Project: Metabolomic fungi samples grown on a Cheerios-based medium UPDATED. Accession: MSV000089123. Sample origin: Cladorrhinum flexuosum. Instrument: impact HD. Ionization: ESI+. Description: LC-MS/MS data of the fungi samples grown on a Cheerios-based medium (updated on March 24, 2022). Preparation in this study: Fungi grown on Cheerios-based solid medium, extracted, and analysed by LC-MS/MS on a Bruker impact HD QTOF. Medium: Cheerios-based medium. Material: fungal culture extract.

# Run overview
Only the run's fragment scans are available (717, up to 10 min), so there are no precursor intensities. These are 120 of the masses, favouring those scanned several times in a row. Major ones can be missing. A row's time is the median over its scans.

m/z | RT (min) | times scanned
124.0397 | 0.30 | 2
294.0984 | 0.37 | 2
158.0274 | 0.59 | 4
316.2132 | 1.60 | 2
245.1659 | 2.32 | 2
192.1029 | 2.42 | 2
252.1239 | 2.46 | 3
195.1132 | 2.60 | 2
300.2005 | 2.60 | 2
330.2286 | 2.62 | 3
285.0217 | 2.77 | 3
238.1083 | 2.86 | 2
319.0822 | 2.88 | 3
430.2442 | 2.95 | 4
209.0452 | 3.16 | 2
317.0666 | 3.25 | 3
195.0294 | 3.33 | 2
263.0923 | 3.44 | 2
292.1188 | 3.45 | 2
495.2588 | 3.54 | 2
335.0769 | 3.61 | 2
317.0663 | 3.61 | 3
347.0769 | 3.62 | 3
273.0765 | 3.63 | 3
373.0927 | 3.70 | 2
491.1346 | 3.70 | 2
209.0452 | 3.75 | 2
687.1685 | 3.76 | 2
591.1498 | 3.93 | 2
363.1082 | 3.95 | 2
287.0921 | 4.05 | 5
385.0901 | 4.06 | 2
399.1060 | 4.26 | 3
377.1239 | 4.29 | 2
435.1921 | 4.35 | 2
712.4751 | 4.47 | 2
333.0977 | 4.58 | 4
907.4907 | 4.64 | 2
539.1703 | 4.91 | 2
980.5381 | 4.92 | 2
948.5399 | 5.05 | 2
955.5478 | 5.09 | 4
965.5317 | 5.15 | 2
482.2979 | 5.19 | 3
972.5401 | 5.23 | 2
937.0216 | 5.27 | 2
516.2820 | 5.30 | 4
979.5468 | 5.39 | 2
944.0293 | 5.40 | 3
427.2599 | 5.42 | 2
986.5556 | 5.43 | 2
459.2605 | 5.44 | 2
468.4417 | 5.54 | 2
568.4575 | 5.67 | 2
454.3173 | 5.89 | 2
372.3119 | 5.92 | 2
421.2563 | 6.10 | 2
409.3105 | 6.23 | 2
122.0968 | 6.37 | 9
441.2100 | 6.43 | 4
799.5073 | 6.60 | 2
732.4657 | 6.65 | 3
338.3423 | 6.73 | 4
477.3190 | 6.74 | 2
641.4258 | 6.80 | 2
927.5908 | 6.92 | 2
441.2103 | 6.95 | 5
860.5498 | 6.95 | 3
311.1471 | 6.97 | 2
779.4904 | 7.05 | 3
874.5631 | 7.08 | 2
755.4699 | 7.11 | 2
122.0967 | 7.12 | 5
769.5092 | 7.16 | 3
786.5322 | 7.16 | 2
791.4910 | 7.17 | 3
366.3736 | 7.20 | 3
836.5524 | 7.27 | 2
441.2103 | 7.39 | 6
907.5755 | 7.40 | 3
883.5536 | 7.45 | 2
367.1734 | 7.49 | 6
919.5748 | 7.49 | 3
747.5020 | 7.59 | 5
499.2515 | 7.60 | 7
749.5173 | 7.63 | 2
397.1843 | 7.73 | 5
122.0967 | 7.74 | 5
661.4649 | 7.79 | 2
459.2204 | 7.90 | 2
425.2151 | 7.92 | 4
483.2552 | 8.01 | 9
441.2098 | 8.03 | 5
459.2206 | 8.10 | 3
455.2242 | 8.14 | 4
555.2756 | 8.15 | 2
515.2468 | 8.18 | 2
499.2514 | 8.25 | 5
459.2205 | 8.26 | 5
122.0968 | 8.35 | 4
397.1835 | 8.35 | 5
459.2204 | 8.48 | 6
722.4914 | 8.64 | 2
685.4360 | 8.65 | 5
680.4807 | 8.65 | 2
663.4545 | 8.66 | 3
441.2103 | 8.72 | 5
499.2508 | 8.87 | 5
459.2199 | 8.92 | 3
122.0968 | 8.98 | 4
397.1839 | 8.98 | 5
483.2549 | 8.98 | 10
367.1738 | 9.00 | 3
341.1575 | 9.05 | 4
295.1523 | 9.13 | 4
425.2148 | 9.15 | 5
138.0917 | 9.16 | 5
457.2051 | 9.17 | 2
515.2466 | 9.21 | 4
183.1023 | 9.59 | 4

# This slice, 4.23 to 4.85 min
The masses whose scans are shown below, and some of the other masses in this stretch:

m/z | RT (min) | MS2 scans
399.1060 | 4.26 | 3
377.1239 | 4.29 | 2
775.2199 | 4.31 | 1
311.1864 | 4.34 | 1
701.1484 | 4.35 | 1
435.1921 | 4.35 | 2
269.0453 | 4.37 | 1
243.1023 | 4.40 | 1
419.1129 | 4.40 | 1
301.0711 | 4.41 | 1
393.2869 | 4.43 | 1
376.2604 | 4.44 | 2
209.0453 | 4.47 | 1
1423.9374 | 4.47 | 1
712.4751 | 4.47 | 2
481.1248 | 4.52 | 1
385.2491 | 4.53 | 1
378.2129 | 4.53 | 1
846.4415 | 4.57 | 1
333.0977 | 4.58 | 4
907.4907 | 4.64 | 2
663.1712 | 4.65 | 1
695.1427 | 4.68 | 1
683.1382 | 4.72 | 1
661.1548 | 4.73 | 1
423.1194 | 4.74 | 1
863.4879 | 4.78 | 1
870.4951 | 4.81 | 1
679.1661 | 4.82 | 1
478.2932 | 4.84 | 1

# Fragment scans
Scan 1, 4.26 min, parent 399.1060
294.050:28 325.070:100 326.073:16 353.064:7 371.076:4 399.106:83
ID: C19H20NaO8+; most likely C19H20O8 as [M+Na]+. No structure assigned. Confidence 0.99. Likely class: Benzene and substituted derivatives.
Peak assignments:
- 294.050 = C15H11NaO5+•
- 325.070 = C16H14NaO6+
- 353.064 = C17H14NaO7+
- 371.076 = C17H16NaO8+
- 399.106 = precursor
Candidates for C19H20O8 [M+Na]+, with the chance of each:
- Pestalotione D, CCOC(=O)c1c(O)cc(C)cc1Oc1c(O)cc(OC)cc1C(=O)OC, p=0.16
- Ethyl Asterrate, CCOC(=O)c1c(O)cc(C)cc1Oc1c(OC)cc(O)cc1C(=O)OC, p=0.15
- not listed, p=0.69

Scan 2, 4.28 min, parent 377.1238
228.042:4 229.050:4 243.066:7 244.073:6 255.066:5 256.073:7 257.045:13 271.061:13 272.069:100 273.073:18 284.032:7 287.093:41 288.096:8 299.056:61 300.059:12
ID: Elutes with scan 1, and the two masses fit one molecule, C19H20O8, as [M+Na]+ there and [M+H]+ here. So this ion is probably C19H21O8+.
Peak assignments:
- 229.050 = C13H9O4+
- 243.066 = C14H11O4+
- 255.066 = C15H11O4+
- 257.045 = C14H9O5+
- 271.061 = C15H11O5+
- 272.069 = C15H12O5+•
- 287.093 = C16H15O5+
- 299.056 = C16H11O6+

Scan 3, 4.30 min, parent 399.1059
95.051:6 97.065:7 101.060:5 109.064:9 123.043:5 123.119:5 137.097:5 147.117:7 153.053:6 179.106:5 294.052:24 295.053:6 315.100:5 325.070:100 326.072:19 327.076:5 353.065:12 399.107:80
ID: C19H20NaO8+; most likely C19H20O8 as [M+Na]+. No structure assigned. Confidence 0.92. Likely class: Benzene and substituted derivatives.
Peak assignments:
- 97.065 = C6H9O+
- 101.060 = C5H9O2+
- 137.097 = C9H13O+
- 147.117 = C11H15+
- 153.053 = C6H10NaO3+
- 294.052 = C15H11NaO5+•
- 325.070 = C16H14NaO6+
- 353.065 = C17H14NaO7+
- 399.107 = precursor
Candidates for C19H20O8 [M+Na]+, with the chance of each:
- Pestalotione D, CCOC(=O)c1c(O)cc(C)cc1Oc1c(O)cc(OC)cc1C(=O)OC, p=0.16
- Ethyl Asterrate, CCOC(=O)c1c(O)cc(C)cc1Oc1c(OC)cc(O)cc1C(=O)OC, p=0.15
- not listed, p=0.69

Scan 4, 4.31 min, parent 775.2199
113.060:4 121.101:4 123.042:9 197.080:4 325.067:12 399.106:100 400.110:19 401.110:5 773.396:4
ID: Appears at about the same time as scan 1, and the two masses fit one molecule, C19H20O8, as [M+Na]+ there and [2M+Na]+ here. So this ion is probably C38H40NaO16+.
Peak assignments:
- 113.060 = C6H9O2+
- 121.101 = C9H13+
- 197.080 = C8H14NaO4+
- 399.106 = C19H20NaO8+

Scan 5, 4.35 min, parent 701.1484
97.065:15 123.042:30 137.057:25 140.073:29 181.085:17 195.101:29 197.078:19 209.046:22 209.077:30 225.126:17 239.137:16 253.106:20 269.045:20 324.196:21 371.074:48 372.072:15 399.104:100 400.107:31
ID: Fragments with one fitting formula: 97.065 C6H9O+. No formula scored well. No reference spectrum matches.

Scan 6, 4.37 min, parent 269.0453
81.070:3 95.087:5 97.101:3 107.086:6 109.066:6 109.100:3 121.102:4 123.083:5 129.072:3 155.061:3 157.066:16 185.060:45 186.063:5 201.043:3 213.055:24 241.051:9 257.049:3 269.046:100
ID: Ion formula C15H9O5+; adduct and structure open. Confidence 0.98.
Peak assignments:
- 185.060 = C12H9O2+
- 213.055 = C13H9O3+
- 241.051 = C14H9O4+
- 269.046 = precursor

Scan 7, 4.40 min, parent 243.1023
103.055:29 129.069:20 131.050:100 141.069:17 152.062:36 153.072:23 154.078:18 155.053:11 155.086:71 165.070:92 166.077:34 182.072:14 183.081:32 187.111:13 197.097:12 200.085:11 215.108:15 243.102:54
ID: C15H15O3+; most likely C15H14O3 as [M+H]+. No structure assigned. Confidence 0.99. Likely class: Kavalactones.
Peak assignments:
- 103.055 = C8H7+
- 129.069 = C10H9+
- 131.050 = C9H7O+
- 152.062 = C12H8+•
- 154.078 = C12H10+•
- 155.086 = C12H11+
- 165.070 = C13H9+
- 166.077 = C13H10+•
- 183.081 = C13H11O+
- 197.097 = C14H13O+
- 215.108 = C14H15O2+
- 243.102 = precursor
Candidates for C15H14O3 [M+H]+, with the chance of each:
- Penstyrylpyrone, COc1cc(C=Cc2ccccc2)oc(=O)c1C, p=0.48
- 5-methoxy-7-[(E)-2-phenylethenyl]-3H-oxepin-2-one, COC1=CCC(=O)OC(C=Cc2ccccc2)=C1, p=0.05
- not listed, p=0.47

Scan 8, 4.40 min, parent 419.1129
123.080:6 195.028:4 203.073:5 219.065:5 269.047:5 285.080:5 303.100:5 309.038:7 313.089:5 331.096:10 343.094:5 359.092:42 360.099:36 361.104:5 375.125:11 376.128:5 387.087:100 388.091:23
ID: Ion formula probably C24H19O7+. This scan alone may not settle the call. Confidence 0.56.
Peak assignments:
- 359.092 = C22H15O5+
- 375.125 = C23H19O5+
- 387.087 = C23H15O6+

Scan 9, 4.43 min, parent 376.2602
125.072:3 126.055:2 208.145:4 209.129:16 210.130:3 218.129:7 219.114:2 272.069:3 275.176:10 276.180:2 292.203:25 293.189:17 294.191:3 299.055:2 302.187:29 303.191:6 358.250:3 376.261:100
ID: Ion formula C21H34N3O3+; adduct and structure open. Confidence 0.94. Likely class: Benzene and substituted derivatives.
Peak assignments:
- 125.072 = C6H9N2O+
- 126.055 = C6H8NO2+
- 208.145 = C11H18N3O+
- 209.129 = C11H17N2O2+
- 218.129 = C12H16N3O+
- 219.114 = C12H15N2O2+
- 275.176 = C16H23N2O2+
- 292.203 = C16H26N3O2+
- 293.189 = C19H23N3+•
- 302.187 = C17H24N3O2+
- 358.250 = C21H32N3O2+
- 376.261 = precursor

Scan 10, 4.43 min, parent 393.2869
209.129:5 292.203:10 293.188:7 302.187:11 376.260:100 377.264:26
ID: [M+NH4]+ of C21H33N3O3; best candidate, uncertain: CC(C)(C)C(=O)Nc1cc(NC(=O)C(C)(C)C)cc(NC(=O)C(C)(C)C)c1. Confidence 0.67. Likely class: Benzene and substituted derivatives.
Peak assignments:
- 209.129 = C11H17N2O2+
- 292.203 = C16H26N3O2+
- 293.188 = C16H25N2O3+
- 376.260 = C21H34N3O3+
Candidates for C21H33N3O3 [M+NH4]+, with the chance of each:
- CC(C)(C)C(=O)Nc1cc(NC(=O)C(C)(C)C)cc(NC(=O)C(C)(C)C)c1, p=0.67
- N-[3,5-bis(2-methylbutanoylamino)phenyl]-2-methylbutanamide, CCC(C)C(=O)Nc1cc(NC(=O)C(C)CC)cc(NC(=O)C(C)CC)c1, p=0.05
- not listed, p=0.28

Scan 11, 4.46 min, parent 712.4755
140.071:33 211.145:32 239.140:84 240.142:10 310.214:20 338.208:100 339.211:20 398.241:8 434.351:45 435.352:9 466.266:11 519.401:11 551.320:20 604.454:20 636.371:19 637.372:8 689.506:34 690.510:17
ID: Fragments with one fitting formula: 140.071 C7H10NO2+. Ranked ion formulas (unconfirmed): C37H66N3O10+, score 0.18. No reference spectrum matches.

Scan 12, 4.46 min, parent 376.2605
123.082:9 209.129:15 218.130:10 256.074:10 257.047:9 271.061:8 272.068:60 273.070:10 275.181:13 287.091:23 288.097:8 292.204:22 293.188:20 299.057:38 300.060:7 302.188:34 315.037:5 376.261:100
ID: Comes out with scan 10, and the two masses fit one molecule, C21H33N3O3, as [M+NH4]+ there and [M+H]+ here. That would make the ion C21H34N3O3+.

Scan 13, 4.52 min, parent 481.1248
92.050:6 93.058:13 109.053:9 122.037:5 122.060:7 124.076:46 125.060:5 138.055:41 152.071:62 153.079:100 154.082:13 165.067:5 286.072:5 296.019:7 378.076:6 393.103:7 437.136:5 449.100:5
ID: Fragments with one fitting formula: 152.071 C8H10NO2+, 138.055 C7H8NO2+, 125.060 C7H9O2+, 124.076 C7H10NO+, 92.050 C6H6N+. Ranked ion formulas (unconfirmed): C24H21N2O9+, score 0.11. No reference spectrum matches.

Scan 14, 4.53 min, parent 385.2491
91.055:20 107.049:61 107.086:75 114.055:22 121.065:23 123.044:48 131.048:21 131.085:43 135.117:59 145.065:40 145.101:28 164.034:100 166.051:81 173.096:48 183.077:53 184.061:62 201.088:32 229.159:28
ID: Fragments with one fitting formula: 145.101 C11H13+, 135.117 C10H15+, 121.065 C8H9O+, 107.086 C8H11+, 91.055 C7H7+. Possible markers: 91.055 (benzyl or tropylium). Ranked ion formulas (unconfirmed): C23H33N2O3+, score 0.42. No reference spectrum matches.

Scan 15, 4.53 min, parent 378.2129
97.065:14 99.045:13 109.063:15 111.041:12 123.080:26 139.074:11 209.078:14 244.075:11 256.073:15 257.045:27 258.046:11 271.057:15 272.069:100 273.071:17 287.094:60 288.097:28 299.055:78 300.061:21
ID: Ion formula probably C17H32NO8+. The call may need more than this one scan. Much of the strong signal is not assigned to this ion.

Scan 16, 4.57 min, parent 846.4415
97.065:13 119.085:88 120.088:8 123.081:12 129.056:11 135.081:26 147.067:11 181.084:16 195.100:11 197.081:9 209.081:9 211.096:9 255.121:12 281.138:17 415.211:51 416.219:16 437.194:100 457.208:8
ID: Ion formula probably C48H64NO12+. This ion alone may not settle the call. Confidence 0.64.
Peak assignments:
- 97.065 = C6H9O+
- 119.085 = C9H11+
- 129.056 = C6H9O3+
- 135.081 = C9H11O+
- 197.081 = C10H13O4+
- 209.081 = C11H13O4+
- 415.211 = C24H31O6+
- 416.219 = C24H32O6+•
- 437.194 = C33H25O+
- 457.208 = C22H33O10+

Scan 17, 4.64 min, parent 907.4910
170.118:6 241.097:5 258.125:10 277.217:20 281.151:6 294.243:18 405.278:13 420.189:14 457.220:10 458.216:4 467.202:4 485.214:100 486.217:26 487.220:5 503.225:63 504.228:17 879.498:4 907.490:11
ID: [M+H]+ of C46H66N8O11; probably Aselacin C, CCCCCC=CC=CC(=O)CCCCCCCC(=O)NC(CCC(N)=O)C(=O)NC1C(=O)NCCC(=O)NC(Cc2c[nH]c3ccccc23)C(=O)NC(CO)C(=O)NCC(=O)OC1C or a near isomer. Confidence 0.73. Likely class: Peptidomimetics.
Peak assignments:
- 170.118 = C9H16NO2+
- 258.125 = C14H16N3O2+
- 277.217 = C18H29O2+
- 281.151 = C14H21N2O4+
- 294.243 = C18H32NO2+
- 879.498 = C45H67N8O10+
- 907.490 = precursor

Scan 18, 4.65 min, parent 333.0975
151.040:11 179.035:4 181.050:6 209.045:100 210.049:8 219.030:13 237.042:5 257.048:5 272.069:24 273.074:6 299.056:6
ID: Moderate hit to sulochrin, COC(=O)c1cc(O)cc(OC)c1C(=O)c1c(O)cc(C)cc1O; C17H16O7 as [M+H]+. The formula is firmer than the structure. (Benzenoids / Benzene and substituted derivatives).
Peak assignments:
- 151.040 = C8H7O3+
- 179.035 = C9H7O4+
- 181.050 = C9H9O4+
- 209.045 = C10H9O5+
- 219.030 = C11H7O5+

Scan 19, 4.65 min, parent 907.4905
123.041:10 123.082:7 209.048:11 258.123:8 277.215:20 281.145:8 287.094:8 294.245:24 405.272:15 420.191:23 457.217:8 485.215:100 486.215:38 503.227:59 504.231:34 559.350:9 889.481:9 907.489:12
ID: [M+H]+ of C46H66N8O11; probably Aselacin C, CCCCCC=CC=CC(=O)CCCCCCCC(=O)NC(CCC(N)=O)C(=O)NC1C(=O)NCCC(=O)NC(Cc2c[nH]c3ccccc23)C(=O)NC(CO)C(=O)NCC(=O)OC1C or a near isomer. Confidence 0.71. Likely class: Peptidomimetics.
Peak assignments:
- 209.048 = C13H7NO2+•
- 277.215 = C14H25N6+
- 287.094 = C17H11N4O+
- 294.245 = C18H32NO2+
- 504.231 = C20H34N5O10+
- 907.489 = precursor

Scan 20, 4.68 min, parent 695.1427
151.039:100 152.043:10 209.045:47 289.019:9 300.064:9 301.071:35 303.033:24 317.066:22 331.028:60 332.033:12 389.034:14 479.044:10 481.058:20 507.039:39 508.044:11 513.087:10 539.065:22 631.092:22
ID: C34H31O14S+; most likely C34H30O14S as [M+H]+. No structure assigned. Confidence 0.99. Likely class: Benzene and substituted derivatives.
Peak assignments:
- 151.039 = C8H7O3+
- 209.045 = C10H9O5+
- 289.019 = C10H9O10+
- 301.071 = C16H13O6+
- 303.033 = C15H11O5S+
- 317.066 = C16H13O7+
- 331.028 = C16H11O6S+
- 389.034 = C18H13O8S+
- 479.044 = C24H15O9S+
- 507.039 = C25H15O10S+
- 513.087 = C25H21O10S+
- 539.065 = C26H19O11S+
- 631.092 = C32H23O12S+

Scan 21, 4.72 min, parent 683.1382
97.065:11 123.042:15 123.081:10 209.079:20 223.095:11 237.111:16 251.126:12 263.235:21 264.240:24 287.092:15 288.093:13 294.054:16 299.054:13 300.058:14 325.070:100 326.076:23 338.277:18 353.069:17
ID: Ion formula probably C34H28NaO14+. Confidence 0.72.
Peak assignments:
- 97.065 = C6H9O+
- 209.079 = C9H14NaO4+
- 223.095 = C10H16NaO4+
- 287.092 = C16H15O5+
- 294.054 = C17H10O5+•
- 299.054 = C14H12NaO6+
- 325.070 = C16H14NaO6+

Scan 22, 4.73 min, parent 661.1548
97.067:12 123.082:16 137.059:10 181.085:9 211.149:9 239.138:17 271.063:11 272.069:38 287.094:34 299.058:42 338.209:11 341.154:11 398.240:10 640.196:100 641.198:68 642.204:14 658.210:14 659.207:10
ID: Ion formula probably C32H30NaO14+. Much of the strong signal is not assigned to this ion.

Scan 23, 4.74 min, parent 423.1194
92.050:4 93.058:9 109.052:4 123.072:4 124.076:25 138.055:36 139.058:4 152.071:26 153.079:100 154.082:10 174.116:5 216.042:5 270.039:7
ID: Fragments with one fitting formula: 152.071 C8H10NO2+, 138.055 C7H8NO2+, 124.076 C7H10NO+. No formula scored well. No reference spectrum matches.

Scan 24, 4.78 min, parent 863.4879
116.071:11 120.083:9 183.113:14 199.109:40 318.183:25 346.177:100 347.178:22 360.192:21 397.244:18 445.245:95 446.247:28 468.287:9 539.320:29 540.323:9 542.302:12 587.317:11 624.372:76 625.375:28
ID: Fragments with one fitting formula: 116.071 C5H10NO2+. No formula scored well. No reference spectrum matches.

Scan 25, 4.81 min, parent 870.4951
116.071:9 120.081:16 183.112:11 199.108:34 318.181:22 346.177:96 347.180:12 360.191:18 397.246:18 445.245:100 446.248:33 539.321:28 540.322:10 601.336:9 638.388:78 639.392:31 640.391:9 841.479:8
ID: Fragments with one fitting formula: 120.081 C8H10N+, 116.071 C5H10NO2+. Possible markers: 120.081 (phenylalanine immonium). No formula scored well. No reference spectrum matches.

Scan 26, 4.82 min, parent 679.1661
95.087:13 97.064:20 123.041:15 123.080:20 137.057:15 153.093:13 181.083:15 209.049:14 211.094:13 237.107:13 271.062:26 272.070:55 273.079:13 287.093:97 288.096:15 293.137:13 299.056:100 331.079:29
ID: [M+H]+ of C34H30O15; a weak lead is Geomycin B, COC(=O)c1cc(OC(=O)c2c(O)cc(C)cc2Oc2c(OC)cc(O)cc2C(=O)OC)cc(OC)c1Oc1cc(C)cc(O)c1C(=O)O or something close to it. Confidence 0.51. Likely class: Depsides and depsidones. This scan alone may not settle the call.
Peak assignments:
- 271.062 = C15H11O5+
- 272.070 = C15H12O5+•
- 287.093 = C16H15O5+
- 299.056 = C16H11O6+
Candidates for C34H30O15 [M+H]+, with the chance of each:
- Geomycin B, COC(=O)c1cc(OC(=O)c2c(O)cc(C)cc2Oc2c(OC)cc(O)cc2C(=O)OC)cc(OC)c1Oc1cc(C)cc(O)c1C(=O)O, p=0.32
- not listed, p=0.68

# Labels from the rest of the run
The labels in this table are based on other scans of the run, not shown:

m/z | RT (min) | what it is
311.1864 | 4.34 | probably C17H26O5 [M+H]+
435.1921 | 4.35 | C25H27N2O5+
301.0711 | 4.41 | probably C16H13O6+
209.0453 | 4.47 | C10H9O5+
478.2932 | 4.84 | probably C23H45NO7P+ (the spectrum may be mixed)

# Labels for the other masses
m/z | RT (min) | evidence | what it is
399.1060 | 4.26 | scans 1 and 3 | probably C19H20O8 [M+Na]+
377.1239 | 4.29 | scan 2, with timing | probably [M+H]+ of the molecule that gives 399.1060 (C19H20O8)
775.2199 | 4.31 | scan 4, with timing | probably [2M+Na]+ of the molecule that gives 399.1060 (C19H20O8)
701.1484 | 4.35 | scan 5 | unknown
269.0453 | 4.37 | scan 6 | C15H9O5+
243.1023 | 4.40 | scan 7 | probably C15H14O3 [M+H]+
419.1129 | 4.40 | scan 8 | tentatively C24H19O7+
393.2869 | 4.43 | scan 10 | tentatively CC(C)(C)C(=O)Nc1cc(NC(=O)C(C)(C)C)cc(NC(=O)C(C)(C)C)c1, C21H33N3O3 [M+NH4]+, usually a lab contaminant
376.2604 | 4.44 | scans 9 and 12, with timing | probably [M+H]+ of the molecule that gives 393.2869 (C21H33N3O3), usually a lab contaminant
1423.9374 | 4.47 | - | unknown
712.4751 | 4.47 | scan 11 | unknown
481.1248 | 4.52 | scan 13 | unknown
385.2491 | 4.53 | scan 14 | unknown
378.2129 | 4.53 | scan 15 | tentatively C17H32NO8+ (the spectrum may be mixed)
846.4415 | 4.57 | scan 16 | tentatively C48H64NO12+
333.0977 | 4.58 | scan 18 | tentatively sulochrin or an isomer, C17H16O7 [M+H]+
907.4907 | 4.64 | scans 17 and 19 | likely Aselacin C or an isomer, C46H66N8O11 [M+H]+
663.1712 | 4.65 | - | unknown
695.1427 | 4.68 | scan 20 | probably C34H30O14S [M+H]+
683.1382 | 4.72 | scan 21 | tentatively C34H28NaO14+
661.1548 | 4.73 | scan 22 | tentatively C32H30NaO14+ (the spectrum may be mixed)
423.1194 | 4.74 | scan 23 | unknown
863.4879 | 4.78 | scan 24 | unknown
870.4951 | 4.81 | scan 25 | unknown
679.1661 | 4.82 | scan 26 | tentatively Geomycin B or an isomer, C34H30O15 [M+H]+

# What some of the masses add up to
- At 4.26 min, 3 masses probably come from one molecule, C19H20O8: 399.1060 [M+Na]+, 377.1239 [M+H]+ and 775.2199 [2M+Na]+.
- At 4.43 min, 2 masses probably come from one molecule, tentatively CC(C)(C)C(=O)Nc1cc(NC(=O)C(C)(C)C)cc(NC(=O)C(C)(C)C)c1 (C21H33N3O3), usually a lab contaminant: 393.2869 [M+NH4]+ and 376.2604 [M+H]+.